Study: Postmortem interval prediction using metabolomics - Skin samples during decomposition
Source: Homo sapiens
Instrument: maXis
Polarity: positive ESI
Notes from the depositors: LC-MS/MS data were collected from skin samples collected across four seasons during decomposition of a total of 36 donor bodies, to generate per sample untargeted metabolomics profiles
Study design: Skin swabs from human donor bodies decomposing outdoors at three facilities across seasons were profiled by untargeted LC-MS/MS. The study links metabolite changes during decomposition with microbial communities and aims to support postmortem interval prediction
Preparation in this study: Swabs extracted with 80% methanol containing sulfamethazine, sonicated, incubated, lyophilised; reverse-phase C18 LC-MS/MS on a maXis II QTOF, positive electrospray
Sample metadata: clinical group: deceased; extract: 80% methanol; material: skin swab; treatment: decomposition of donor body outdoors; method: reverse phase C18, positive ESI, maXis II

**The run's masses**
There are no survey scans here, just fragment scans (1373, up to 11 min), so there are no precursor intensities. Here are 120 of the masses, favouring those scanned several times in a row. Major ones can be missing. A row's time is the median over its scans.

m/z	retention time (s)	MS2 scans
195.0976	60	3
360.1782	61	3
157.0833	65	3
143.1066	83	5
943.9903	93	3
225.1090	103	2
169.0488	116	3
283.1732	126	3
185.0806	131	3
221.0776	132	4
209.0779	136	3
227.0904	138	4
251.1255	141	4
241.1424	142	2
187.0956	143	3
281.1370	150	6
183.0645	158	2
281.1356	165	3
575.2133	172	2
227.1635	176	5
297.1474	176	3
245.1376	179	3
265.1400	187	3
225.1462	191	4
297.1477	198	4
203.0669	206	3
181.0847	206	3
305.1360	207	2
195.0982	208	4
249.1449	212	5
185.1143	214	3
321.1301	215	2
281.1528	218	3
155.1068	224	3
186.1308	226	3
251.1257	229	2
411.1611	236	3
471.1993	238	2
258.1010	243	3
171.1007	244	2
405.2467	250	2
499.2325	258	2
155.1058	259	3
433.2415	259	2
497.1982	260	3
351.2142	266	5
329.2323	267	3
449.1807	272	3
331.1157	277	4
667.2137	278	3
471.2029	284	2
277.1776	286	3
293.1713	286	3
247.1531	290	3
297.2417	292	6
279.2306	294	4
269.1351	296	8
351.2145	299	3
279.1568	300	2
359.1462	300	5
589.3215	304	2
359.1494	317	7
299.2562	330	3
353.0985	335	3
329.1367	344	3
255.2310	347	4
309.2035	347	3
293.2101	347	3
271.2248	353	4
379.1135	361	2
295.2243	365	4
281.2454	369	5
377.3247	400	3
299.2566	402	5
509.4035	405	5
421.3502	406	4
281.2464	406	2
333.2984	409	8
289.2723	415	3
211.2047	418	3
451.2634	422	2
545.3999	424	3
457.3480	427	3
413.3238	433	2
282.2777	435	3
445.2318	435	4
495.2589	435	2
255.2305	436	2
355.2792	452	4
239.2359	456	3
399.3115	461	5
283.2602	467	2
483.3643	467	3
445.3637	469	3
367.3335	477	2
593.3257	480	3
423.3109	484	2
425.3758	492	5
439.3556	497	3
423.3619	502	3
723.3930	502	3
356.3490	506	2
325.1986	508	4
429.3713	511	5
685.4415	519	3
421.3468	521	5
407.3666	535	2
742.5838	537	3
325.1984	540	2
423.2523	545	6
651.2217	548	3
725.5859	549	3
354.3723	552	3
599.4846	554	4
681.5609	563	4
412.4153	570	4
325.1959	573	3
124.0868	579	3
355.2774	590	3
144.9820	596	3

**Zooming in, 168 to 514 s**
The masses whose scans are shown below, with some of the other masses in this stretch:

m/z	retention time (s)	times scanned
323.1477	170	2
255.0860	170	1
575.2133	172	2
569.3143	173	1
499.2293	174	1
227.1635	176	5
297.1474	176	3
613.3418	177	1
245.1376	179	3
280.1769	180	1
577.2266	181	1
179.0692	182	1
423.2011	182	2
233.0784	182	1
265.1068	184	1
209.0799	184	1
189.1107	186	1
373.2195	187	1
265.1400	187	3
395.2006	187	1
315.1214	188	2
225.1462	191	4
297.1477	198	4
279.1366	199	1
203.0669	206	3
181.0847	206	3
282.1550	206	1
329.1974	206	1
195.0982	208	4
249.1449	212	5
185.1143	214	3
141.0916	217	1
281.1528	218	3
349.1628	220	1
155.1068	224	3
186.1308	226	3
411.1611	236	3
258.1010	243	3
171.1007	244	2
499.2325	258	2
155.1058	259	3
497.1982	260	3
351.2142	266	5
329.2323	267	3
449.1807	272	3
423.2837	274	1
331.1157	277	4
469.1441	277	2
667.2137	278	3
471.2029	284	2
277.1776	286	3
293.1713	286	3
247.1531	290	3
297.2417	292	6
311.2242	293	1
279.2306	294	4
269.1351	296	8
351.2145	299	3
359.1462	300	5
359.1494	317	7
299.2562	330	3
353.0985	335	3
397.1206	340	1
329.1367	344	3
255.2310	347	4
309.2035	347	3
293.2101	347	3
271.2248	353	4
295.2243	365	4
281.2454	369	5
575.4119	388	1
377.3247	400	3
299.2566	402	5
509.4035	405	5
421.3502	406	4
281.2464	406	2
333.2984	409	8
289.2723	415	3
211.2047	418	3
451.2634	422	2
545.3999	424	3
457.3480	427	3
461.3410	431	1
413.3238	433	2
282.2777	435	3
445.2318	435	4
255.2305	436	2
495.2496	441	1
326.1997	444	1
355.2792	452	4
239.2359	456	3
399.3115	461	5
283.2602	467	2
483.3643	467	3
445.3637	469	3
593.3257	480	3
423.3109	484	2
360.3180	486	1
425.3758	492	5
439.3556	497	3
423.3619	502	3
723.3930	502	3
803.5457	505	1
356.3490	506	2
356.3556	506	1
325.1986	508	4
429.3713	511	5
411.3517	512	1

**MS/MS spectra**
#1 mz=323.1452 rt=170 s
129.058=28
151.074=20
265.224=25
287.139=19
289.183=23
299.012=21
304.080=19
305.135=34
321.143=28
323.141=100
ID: Precursor loses H2O to 305.135. No formula scored well. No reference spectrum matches.

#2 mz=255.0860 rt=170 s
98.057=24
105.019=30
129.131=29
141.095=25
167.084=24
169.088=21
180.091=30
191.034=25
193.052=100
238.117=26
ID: Ion formula C12H15O6+; adduct and structure open. This scan alone may not settle the call. Some main peaks are unassigned, so the spectrum may be mixed.

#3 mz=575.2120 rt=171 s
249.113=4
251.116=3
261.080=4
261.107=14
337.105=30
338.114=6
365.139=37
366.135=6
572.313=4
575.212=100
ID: Best ion formula, uncertain: C27H36NaO12+. This scan alone may not settle the call. (p = 0.75).
Peak formulas, by exact mass: m/z 575.212 C27H36NaO12+ precursor; m/z 337.105 C18H18NaO5+; m/z 261.107 C13H18NaO4+; m/z 261.080 C7H17O10+; m/z 249.113 C14H17O4+

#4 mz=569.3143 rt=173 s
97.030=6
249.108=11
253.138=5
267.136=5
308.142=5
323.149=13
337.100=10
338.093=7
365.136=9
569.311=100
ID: Ion formula C24H50NaO13+; adduct and structure open. This ion alone may not settle the call.

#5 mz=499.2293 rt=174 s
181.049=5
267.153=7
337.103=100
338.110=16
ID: Best ion formula, uncertain: C26H36NaO8+. This ion alone may not settle the call. (p = 0.63).
Peak formulas, by exact mass: m/z 337.103 C18H18NaO5+ (loss of C8H18O3)

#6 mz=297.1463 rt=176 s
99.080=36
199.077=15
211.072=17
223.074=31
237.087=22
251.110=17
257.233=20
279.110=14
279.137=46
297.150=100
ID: Best ion formula, uncertain: C19H21O3+. This scan alone may not settle the call.

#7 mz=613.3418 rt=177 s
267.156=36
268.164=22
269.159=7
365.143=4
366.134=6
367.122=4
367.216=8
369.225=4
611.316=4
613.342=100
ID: [M+Na]+ of C26H54O14, probably HO-PEG13-OH, OCCOCCOCCOCCOCCOCCOCCOCCOCCOCCOCCOCCOCCO. (p = 0.87). Class: Organooxygen compounds. This ion alone may not settle the call.
Peak formulas, by exact mass: m/z 613.342 C26H54NaO14+ precursor; m/z 367.122 C12H24NaO11+; m/z 365.143 C13H26NaO10+

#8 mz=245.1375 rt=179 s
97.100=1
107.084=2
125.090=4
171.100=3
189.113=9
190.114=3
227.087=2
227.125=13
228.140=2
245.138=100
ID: Best ion formula, uncertain: C12H21O5+. This scan alone may not settle the call.

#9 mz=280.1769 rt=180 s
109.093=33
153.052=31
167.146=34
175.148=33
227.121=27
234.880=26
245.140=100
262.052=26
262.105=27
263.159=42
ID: Best ion formula, uncertain: C12H26NO6+. This scan alone may not settle the call. Some main peaks are unassigned, so the spectrum may be mixed.

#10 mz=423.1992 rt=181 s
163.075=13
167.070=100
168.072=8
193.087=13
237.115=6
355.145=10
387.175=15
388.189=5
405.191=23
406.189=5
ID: Best ion formula, uncertain: C22H31O8+. This ion alone may not settle the call. (p = 0.82).
Peak formulas, by exact mass: m/z 405.191 C22H29O7+ (loss of H2O); m/z 237.115 C13H17O4+ (loss of C9H14O4); m/z 193.087 C11H13O3+; m/z 167.070 C9H11O3+; m/z 163.075 C10H11O2+

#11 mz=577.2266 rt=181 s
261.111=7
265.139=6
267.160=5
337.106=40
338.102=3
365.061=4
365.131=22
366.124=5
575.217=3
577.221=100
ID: C27H38NaO12+; most likely C27H38O12 as [M+Na]+. No structure assigned. (p = 0.88). Class: Lignan glycosides. This ion alone may not settle the call.
Peak formulas, by exact mass: m/z 337.106 C18H18NaO5+; m/z 265.139 C13H22NaO4+

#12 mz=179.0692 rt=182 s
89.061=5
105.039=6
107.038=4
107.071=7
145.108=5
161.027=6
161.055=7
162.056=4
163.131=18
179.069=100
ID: Ion formula C10H11O3+; adduct and structure open. This scan alone may not settle the call.

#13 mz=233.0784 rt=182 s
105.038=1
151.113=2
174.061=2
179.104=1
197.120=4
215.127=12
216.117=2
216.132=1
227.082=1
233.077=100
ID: Best ion formula, uncertain: C11H14NaO4+. This ion alone may not settle the call.

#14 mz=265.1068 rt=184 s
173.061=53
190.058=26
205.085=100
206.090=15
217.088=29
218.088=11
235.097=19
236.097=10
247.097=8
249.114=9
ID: Best ion formula, uncertain: C14H17O5+. This scan alone may not settle the call. (p = 0.79).
Peak formulas, by exact mass: m/z 247.097 C14H15O4+ (loss of H2O); m/z 235.097 C13H15O4+ (loss of CH2O); m/z 217.088 C13H13O3+ (loss of CH4O2); m/z 205.085 C12H13O3+ (loss of C2H4O2); m/z 173.061 C11H9O2+ (loss of C3H8O3)

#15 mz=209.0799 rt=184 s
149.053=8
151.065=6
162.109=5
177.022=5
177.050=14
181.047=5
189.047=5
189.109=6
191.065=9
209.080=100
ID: Ion formula C11H13O4+; adduct and structure open. This scan alone may not settle the call.

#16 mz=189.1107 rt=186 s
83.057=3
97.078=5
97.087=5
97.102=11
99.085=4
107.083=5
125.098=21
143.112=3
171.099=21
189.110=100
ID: Tentatively Azelaic acid, O=C(O)CCCCCCCC(=O)O (C9H16O4, [M+H]+).

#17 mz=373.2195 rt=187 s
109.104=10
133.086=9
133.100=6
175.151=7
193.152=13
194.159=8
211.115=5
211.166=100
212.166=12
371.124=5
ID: C19H33O7+; most likely C19H32O7 as [M+H]+. No structure assigned. Some main peaks are unassigned, so the spectrum may be mixed.

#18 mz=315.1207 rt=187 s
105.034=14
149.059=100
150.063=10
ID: [M+H]+ of C18H18O5, probably Diethylene glycol dibenzoate, O=C(OCCOCCOC(=O)c1ccccc1)c1ccccc1. This scan alone may not settle the call. (p = 0.84).
Structure candidates for C18H18O5 [M+H]+, most likely first: 0.84 Diethylene glycol dibenzoate, O=C(OCCOCCOC(=O)c1ccccc1)c1ccccc1; 0.16 something else
Peak formulas, by exact mass: m/z 149.059 C9H9O2+ (piece *CCOC(=O)c1ccccc1); m/z 105.034 C7H5O+ benzoyl

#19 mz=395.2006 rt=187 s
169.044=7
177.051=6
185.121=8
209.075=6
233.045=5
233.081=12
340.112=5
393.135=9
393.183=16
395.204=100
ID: Comes out with scan 17, and together they fit one molecule, C19H32O7, as [M+H]+ there and [M+Na]+ here. So this ion is probably C19H32NaO7+.

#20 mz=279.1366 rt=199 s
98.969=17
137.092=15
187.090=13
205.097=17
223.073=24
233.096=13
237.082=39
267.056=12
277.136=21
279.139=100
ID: Best ion formula, uncertain: C19H19O2+. This scan alone may not settle the call. Some main peaks are unassigned, so the spectrum may be mixed.

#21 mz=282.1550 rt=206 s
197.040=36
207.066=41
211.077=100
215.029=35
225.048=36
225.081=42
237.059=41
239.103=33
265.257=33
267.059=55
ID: No formula scored well. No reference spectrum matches.

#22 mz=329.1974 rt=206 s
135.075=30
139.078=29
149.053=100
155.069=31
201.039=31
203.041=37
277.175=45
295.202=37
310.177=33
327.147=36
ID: No formula scored well. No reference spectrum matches.

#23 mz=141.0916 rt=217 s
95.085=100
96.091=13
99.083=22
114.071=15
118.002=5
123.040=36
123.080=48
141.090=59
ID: C8H13O2+; most likely C8H12O2 as [M+H]+. No structure assigned. This scan alone may not settle the call. (p = 0.92).
Peak formulas, by exact mass: m/z 141.090 C8H13O2+ precursor; m/z 123.080 C8H11O+ (loss of H2O); m/z 95.085 C7H11+ (loss of CH2O2)

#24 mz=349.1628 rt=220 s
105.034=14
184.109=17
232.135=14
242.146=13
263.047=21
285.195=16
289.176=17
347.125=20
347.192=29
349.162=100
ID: Best ion formula, uncertain: C19H25O6+. This spectrum alone may not be enough to confirm it. Some main peaks are unassigned, so the spectrum may be mixed.

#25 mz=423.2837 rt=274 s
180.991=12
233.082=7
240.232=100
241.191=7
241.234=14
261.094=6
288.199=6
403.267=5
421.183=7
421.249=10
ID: [M+H]+ of C20H42N2O5S; a weak lead is CCCCCCCCCCCC(=O)NCCC[N+](C)(C)CC(O)CS(=O)(=O)[O-] or something close to it. This scan alone may not settle the call. (p = 0.60).
Peak formulas, by exact mass: m/z 288.199 C15H30NO2S+ (loss of C5H13NO3); m/z 241.191 C13H25N2O2+; m/z 240.232 C15H30NO+ (loss of C5H13NO4S)

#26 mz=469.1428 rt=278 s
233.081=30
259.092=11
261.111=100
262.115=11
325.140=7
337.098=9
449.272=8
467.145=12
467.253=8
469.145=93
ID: Best ion formula, uncertain: C23H26NaO9+. This ion alone may not settle the call. (p = 0.74).
Peak formulas, by exact mass: m/z 469.145 C23H26NaO9+ precursor; m/z 259.092 C13H16NaO4+; m/z 233.081 C13H13O4+

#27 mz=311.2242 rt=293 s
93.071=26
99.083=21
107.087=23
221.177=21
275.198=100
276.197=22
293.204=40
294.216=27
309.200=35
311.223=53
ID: Best ion formula, uncertain: C18H31O4+. This scan alone may not settle the call. Some main peaks are unassigned, so the spectrum may be mixed.

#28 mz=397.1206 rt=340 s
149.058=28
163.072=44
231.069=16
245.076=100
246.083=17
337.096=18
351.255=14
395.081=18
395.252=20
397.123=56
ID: Candidate ion formulas, none certain: C21H21N2O4S+, score 0.09. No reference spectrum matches.

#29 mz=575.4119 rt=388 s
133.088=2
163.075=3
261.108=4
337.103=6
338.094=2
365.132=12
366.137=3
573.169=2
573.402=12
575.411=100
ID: Best ion formula, uncertain: C29H60NaO9+. This ion alone may not settle the call.

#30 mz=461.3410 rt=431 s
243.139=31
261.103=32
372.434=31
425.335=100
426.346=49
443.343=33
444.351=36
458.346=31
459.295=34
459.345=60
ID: Best ion formula, uncertain: C30H46NaO2+. This ion alone may not settle the call. Some main peaks are unassigned, so the spectrum may be mixed.

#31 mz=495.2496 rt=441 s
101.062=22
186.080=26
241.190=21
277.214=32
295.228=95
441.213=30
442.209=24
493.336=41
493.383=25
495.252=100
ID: No formula scored well. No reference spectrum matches.

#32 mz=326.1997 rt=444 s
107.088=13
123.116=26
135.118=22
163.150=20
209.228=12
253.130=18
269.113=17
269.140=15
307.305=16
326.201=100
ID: Low-mass fragments fit 163.150 C12H19+, 135.118 C10H15+. No formula scored well. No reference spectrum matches.

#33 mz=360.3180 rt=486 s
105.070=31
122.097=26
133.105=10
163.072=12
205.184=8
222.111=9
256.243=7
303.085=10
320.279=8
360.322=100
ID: Low-mass fragments fit 122.097 C8H12N+, 105.070 C8H9+. No formula scored well. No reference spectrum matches.

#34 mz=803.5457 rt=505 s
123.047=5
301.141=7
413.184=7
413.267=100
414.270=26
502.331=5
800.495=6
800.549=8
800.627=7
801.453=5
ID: Best ion formula, uncertain: C48H76NaO8+. This scan alone may not settle the call. (p = 0.81)

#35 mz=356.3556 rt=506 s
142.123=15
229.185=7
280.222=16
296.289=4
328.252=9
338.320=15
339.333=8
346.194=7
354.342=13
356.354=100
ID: Best ion formula, uncertain: C22H46NO2+. This scan alone may not settle the call.

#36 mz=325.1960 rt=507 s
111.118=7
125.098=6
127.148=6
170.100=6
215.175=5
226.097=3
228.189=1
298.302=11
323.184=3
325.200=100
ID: Low-mass fragments fit 127.148 C9H19+, 111.118 C8H15+. No formula scored well. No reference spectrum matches.

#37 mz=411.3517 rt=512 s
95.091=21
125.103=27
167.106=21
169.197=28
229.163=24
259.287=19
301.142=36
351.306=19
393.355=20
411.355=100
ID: No formula scored well. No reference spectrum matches.

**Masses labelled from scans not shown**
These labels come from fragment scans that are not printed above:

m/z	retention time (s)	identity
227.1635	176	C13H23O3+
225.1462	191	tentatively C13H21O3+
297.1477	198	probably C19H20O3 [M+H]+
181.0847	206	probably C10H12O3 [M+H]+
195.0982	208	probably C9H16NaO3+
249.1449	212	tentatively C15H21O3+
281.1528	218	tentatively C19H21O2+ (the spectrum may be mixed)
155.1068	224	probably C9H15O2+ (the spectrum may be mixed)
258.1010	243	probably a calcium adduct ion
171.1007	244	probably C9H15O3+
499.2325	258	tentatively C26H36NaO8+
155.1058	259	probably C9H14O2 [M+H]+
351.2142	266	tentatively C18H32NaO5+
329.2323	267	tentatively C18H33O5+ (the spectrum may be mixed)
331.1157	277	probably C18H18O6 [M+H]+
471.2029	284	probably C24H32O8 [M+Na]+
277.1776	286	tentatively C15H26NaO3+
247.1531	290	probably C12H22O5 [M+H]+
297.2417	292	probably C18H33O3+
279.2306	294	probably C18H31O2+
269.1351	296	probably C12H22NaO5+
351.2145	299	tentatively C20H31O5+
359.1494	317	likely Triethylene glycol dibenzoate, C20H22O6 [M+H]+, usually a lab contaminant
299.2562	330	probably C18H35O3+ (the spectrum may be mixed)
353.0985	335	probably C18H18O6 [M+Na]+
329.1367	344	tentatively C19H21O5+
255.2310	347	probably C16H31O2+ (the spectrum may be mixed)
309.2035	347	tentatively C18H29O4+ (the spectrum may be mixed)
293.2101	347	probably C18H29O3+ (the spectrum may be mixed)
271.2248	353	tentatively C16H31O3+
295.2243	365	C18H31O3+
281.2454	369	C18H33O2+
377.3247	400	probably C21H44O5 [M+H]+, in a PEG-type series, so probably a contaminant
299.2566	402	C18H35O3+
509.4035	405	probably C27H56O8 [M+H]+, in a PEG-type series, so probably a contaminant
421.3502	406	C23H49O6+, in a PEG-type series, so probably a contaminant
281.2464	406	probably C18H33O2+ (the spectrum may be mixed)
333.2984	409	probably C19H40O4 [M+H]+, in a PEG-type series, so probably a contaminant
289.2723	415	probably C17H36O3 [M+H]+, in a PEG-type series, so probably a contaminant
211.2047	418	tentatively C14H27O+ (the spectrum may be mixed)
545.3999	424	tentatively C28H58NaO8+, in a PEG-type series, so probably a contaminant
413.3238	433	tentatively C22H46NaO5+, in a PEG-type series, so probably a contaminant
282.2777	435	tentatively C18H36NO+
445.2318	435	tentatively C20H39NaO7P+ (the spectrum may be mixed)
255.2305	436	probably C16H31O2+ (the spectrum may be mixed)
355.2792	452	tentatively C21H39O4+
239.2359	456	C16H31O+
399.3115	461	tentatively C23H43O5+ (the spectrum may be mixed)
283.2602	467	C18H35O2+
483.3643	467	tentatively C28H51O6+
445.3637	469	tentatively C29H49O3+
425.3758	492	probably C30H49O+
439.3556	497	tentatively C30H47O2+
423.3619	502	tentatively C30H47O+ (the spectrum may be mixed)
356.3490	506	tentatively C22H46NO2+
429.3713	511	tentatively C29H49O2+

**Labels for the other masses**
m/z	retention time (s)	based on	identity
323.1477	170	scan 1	not assigned
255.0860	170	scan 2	probably C12H15O6+ (the spectrum may be mixed)
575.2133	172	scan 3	tentatively C27H36NaO12+
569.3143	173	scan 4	probably C24H50NaO13+
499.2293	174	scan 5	tentatively C26H36NaO8+
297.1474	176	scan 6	tentatively C19H21O3+
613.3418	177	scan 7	likely HO-PEG13-OH, C26H54O14 [M+Na]+, usually a lab contaminant
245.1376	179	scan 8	tentatively C12H21O5+
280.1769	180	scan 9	tentatively C12H26NO6+ (the spectrum may be mixed)
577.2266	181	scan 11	probably C27H38O12 [M+Na]+
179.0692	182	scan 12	probably C10H11O3+
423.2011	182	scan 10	tentatively C22H31O8+
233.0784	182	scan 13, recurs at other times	tentatively C11H14NaO4+ (perhaps background, or a peak's tail)
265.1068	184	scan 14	tentatively C14H17O5+
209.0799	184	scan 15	probably C11H13O4+
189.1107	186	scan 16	tentatively Azelaic acid, C9H16O4 [M+H]+
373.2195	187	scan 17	probably C19H32O7 [M+H]+ (the spectrum may be mixed)
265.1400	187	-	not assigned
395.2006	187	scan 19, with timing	probably [M+Na]+ of the molecule that gives 373.2195 (C19H32O7)
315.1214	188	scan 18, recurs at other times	likely Diethylene glycol dibenzoate, C18H18O5 [M+H]+, usually a lab contaminant (perhaps background, or a peak's tail)
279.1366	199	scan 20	tentatively C19H19O2+ (the spectrum may be mixed)
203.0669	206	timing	probably [M+Na]+ of the molecule that gives 181.0847 (C10H12O3)
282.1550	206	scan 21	not assigned
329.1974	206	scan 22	not assigned
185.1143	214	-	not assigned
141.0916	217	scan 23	probably C8H12O2 [M+H]+
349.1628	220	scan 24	tentatively C19H25O6+ (the spectrum may be mixed)
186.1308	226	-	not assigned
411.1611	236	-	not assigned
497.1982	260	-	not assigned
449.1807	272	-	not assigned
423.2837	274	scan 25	tentatively CCCCCCCCCCCC(=O)NCCC[N+](C)(C)CC(O)CS(=O)(=O)[O-] or an isomer, C20H42N2O5S [M+H]+, usually a lab contaminant
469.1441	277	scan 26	tentatively C23H26NaO9+
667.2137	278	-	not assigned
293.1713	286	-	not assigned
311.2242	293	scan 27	tentatively C18H31O4+ (the spectrum may be mixed)
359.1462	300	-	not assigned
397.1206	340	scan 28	not assigned
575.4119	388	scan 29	tentatively C29H60NaO9+
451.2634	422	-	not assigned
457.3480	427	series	likely an ethoxylated polymer, in a series with steps of C2H4O
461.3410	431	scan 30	tentatively C30H46NaO2+ (the spectrum may be mixed)
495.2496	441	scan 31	not assigned
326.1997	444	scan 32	not assigned
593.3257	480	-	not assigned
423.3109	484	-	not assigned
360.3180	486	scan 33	not assigned
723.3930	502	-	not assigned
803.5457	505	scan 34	tentatively C48H76NaO8+
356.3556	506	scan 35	tentatively C22H46NO2+
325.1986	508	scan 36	not assigned
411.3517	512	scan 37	not assigned

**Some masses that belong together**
- At 187 s, 2 masses probably come from one molecule, C19H32O7: 373.2195 [M+H]+ and 395.2006 [M+Na]+.
- At 206 s, 2 masses probably come from one molecule, C10H12O3: 181.0847 [M+H]+ and 203.0669 [M+Na]+.